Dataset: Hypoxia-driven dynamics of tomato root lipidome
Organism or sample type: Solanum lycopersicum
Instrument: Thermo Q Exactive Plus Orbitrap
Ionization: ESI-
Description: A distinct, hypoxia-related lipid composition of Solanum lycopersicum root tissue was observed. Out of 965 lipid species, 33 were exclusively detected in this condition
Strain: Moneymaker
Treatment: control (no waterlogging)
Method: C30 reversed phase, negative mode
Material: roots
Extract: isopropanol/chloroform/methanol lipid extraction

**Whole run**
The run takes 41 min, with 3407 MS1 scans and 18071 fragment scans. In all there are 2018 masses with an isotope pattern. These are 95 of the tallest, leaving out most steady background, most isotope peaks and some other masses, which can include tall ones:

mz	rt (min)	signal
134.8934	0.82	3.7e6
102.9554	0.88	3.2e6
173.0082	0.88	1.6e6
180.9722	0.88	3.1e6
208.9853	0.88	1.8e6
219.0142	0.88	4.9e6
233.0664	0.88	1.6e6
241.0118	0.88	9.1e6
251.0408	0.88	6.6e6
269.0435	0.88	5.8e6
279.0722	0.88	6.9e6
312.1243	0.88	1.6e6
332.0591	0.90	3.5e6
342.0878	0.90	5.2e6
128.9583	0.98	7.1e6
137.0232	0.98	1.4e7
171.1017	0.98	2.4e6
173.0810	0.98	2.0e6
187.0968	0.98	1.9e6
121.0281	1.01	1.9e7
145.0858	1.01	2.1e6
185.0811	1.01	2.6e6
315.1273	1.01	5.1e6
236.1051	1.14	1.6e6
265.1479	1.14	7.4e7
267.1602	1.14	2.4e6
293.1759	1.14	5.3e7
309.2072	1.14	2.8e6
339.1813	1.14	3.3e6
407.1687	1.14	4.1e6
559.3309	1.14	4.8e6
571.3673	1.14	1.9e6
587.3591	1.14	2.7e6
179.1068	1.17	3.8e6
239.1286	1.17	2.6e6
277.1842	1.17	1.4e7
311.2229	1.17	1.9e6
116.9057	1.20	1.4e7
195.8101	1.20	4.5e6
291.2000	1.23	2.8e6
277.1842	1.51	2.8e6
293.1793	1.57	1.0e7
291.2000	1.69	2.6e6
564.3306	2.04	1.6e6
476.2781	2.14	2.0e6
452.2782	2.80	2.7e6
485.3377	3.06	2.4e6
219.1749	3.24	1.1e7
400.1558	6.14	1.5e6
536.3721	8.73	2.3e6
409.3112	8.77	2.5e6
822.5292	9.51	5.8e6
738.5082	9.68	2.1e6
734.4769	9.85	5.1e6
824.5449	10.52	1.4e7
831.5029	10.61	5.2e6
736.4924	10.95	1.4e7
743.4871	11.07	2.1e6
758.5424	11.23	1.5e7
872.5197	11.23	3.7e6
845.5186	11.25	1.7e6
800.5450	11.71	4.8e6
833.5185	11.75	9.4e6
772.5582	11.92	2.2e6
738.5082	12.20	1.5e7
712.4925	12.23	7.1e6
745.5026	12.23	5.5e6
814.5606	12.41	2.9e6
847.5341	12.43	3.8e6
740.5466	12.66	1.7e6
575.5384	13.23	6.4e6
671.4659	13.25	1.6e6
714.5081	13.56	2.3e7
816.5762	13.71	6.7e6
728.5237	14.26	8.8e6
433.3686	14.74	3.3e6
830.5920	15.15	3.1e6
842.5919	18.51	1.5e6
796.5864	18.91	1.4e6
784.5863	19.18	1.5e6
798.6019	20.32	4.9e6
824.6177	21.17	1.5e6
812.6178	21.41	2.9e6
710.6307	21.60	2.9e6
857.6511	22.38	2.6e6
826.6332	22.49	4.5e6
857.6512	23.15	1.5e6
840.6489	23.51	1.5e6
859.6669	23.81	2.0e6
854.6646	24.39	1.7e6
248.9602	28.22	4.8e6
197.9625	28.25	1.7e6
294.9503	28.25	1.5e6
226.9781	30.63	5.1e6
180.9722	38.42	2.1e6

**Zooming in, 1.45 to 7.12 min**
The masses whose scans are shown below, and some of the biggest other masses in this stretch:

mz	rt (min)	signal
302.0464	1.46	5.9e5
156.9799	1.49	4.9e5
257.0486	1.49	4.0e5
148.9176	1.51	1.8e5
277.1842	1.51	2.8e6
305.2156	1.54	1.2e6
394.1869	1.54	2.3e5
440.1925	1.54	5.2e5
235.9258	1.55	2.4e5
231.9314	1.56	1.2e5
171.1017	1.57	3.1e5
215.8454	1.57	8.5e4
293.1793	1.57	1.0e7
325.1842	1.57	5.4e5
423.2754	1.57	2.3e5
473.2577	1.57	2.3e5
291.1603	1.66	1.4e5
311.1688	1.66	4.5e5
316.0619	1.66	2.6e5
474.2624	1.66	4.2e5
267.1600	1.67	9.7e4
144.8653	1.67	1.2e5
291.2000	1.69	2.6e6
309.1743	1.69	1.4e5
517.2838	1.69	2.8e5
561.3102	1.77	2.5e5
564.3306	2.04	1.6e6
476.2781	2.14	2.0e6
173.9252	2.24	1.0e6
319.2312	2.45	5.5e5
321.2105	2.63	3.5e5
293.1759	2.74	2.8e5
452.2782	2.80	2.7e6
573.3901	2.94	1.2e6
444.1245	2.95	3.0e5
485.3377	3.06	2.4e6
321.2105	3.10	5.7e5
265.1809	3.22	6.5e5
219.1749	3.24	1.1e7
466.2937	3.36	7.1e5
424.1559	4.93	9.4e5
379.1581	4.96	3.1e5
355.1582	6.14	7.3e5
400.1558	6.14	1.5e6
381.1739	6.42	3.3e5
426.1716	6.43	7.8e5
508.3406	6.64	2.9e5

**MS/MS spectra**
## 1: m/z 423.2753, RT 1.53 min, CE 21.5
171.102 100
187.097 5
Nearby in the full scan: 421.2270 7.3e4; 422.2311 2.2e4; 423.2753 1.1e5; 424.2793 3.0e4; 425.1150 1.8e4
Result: Composition C24H39O6-; not identified further.
Annotated peaks:
- 187.097 C9H15O4-
- 171.102 C9H15O3-

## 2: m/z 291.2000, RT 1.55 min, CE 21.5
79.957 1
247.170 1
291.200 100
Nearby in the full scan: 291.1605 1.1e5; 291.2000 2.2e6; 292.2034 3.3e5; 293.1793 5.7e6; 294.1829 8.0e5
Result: Ion formula probably C15H31O3S-. This scan alone may not settle the call.
Possible structures for C15H32O3S [M-H]- (probability):
- pentadecane-1-sulfonic acid, CCCCCCCCCCCCCCCS(=O)(=O)O (0.16)
- pentadecane-5-sulfonic acid, CCCCCCCCCCC(CCCC)S(=O)(=O)O (0.03)
- pentadecane-4-sulfonic acid, CCCCCCCCCCCC(CCC)S(=O)(=O)O (0.03)
- not listed (0.78)

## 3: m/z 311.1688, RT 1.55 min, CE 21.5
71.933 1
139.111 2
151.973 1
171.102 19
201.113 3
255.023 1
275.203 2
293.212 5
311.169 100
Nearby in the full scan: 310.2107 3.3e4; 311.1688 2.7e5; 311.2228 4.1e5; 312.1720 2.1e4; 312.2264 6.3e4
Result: Ion formula probably C17H27O3S-. This scan alone may not settle the call. The spectrum may be mixed.

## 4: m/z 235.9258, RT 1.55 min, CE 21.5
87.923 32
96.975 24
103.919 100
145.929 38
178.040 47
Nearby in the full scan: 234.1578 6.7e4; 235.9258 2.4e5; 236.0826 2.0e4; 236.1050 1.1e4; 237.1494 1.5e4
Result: Reads as inorganic or metal-containing ion.

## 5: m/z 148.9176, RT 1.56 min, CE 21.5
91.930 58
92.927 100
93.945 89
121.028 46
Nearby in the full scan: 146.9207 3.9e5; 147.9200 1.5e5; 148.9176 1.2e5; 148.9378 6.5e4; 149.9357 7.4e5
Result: Reads as inorganic or metal-containing ion. This scan alone may not settle the call.

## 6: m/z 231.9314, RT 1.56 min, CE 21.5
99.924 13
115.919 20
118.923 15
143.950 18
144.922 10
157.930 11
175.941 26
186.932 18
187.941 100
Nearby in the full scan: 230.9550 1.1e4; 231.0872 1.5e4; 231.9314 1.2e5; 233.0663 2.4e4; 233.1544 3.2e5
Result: Reads as inorganic or metal-containing ion.

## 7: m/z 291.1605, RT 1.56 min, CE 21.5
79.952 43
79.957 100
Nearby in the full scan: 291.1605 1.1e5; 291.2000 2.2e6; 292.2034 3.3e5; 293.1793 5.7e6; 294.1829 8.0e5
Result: Ion formula probably C17H23O4-. This scan alone may not settle the call. The spectrum may be mixed.

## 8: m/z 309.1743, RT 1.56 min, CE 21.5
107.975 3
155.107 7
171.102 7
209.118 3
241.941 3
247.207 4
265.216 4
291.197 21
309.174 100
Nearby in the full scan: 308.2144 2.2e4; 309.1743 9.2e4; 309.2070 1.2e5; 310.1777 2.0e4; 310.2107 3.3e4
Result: Ion formula probably C14H29O5S-. This spectrum alone may not be enough to confirm it. The spectrum may be mixed.

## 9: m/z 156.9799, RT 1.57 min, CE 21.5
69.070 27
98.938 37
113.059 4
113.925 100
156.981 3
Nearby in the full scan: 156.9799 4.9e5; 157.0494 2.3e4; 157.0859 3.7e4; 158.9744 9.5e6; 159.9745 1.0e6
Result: Reads as inorganic or metal-containing ion.

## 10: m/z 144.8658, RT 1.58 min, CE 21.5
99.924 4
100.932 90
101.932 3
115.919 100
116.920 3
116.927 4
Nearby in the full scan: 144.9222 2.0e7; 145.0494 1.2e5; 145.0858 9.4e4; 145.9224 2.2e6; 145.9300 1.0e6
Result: Reads as inorganic or metal-containing ion. The spectrum may be mixed.

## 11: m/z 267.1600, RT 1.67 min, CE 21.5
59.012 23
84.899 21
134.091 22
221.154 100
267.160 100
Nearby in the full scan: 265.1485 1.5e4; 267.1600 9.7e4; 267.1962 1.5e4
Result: Composition C15H23O4-; not identified further.
Annotated peaks:
- 267.160 C15H23O4- precursor
- 221.154 C14H21O2- loss of CH2O2

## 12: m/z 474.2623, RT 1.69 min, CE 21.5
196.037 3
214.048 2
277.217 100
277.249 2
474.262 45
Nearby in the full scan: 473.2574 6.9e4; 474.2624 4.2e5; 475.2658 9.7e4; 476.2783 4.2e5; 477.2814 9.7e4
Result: Lipid LPE 18:3 (C23H42NO7P, [M-H]-); chains and positions are not fixed.
Annotated peaks:
- 474.262 C23H41NO7P- precursor
- 277.217 C18H29O2- loss of C5H12NO5P

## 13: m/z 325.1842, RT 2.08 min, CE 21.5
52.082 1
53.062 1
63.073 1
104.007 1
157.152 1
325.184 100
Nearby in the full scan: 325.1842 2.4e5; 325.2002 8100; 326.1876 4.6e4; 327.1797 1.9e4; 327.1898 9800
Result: Composition C18H29O3S-; not identified further. This scan alone may not settle the call.

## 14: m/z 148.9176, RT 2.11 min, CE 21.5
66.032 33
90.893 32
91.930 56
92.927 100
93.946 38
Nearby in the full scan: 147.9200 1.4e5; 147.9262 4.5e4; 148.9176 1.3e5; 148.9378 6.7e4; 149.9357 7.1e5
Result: Reads as inorganic or metal-containing ion.

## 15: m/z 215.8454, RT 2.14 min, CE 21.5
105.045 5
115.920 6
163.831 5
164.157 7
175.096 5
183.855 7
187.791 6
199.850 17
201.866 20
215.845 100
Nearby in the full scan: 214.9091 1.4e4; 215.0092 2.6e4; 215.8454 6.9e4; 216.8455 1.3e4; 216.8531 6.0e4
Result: Reads as inorganic or metal-containing ion.

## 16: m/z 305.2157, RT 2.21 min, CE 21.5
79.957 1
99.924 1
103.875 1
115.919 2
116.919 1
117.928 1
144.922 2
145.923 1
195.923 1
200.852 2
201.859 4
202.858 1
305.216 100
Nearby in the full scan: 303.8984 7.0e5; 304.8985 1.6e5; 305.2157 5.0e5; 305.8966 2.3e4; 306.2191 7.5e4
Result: Ion formula probably C16H33O3S-.

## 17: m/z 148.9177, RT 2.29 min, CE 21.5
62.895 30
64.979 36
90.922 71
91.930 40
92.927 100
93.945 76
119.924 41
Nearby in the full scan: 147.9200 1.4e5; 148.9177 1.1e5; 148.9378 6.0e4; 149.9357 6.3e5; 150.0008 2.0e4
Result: Reads as inorganic or metal-containing ion.

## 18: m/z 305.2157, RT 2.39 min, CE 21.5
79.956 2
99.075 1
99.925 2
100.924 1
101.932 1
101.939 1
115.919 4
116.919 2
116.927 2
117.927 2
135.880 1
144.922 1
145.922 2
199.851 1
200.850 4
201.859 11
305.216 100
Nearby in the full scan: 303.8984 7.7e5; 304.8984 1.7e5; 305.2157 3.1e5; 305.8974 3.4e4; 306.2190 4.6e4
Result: Ion formula probably C16H33O3S-.

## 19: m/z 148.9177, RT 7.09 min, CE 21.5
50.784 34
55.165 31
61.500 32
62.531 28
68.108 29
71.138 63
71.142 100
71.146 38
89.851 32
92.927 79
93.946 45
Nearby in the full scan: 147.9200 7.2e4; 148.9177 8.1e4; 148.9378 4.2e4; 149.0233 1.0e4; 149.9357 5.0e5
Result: Reads as inorganic or metal-containing ion. This scan alone may not settle the call.

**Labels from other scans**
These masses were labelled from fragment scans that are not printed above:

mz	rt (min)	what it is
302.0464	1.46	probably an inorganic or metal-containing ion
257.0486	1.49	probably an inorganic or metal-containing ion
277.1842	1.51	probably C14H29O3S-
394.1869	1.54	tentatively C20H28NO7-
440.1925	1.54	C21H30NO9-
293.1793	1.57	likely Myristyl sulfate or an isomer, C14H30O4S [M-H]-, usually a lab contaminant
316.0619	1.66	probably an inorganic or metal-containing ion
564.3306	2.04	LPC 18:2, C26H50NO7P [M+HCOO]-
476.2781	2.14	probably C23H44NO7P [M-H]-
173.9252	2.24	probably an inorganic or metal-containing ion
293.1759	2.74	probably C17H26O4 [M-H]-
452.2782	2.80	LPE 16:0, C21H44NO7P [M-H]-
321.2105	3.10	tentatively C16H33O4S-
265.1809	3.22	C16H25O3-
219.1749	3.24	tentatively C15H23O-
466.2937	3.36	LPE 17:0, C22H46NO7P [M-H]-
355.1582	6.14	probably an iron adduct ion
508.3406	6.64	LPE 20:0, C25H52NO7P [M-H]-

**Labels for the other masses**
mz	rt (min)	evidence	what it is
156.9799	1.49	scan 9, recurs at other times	probably an inorganic or metal-containing ion (perhaps background, or a peak's tail)
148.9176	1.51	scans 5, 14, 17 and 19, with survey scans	probably an isotope peak of 146.9206
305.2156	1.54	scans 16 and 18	tentatively C16H33O3S-
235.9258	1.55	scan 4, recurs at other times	probably an inorganic or metal-containing ion (perhaps background, or a peak's tail)
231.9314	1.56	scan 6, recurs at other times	probably an inorganic or metal-containing ion (perhaps background, or a peak's tail)
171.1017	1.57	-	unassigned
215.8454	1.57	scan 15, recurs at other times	probably an inorganic or metal-containing ion (perhaps background, or a peak's tail)
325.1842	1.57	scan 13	probably C18H29O3S-
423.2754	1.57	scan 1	C24H39O6-
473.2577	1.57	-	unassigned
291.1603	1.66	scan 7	tentatively C17H23O4- (the spectrum may be mixed)
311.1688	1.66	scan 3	tentatively C17H27O3S- (the spectrum may be mixed)
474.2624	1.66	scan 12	LPE 18:3, C23H42NO7P [M-H]-
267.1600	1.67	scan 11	C15H23O4-
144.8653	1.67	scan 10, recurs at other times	probably an inorganic or metal-containing ion (perhaps background, or a peak's tail)
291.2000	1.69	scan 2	tentatively C15H31O3S-
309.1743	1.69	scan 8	tentatively C14H29O5S- (the spectrum may be mixed)
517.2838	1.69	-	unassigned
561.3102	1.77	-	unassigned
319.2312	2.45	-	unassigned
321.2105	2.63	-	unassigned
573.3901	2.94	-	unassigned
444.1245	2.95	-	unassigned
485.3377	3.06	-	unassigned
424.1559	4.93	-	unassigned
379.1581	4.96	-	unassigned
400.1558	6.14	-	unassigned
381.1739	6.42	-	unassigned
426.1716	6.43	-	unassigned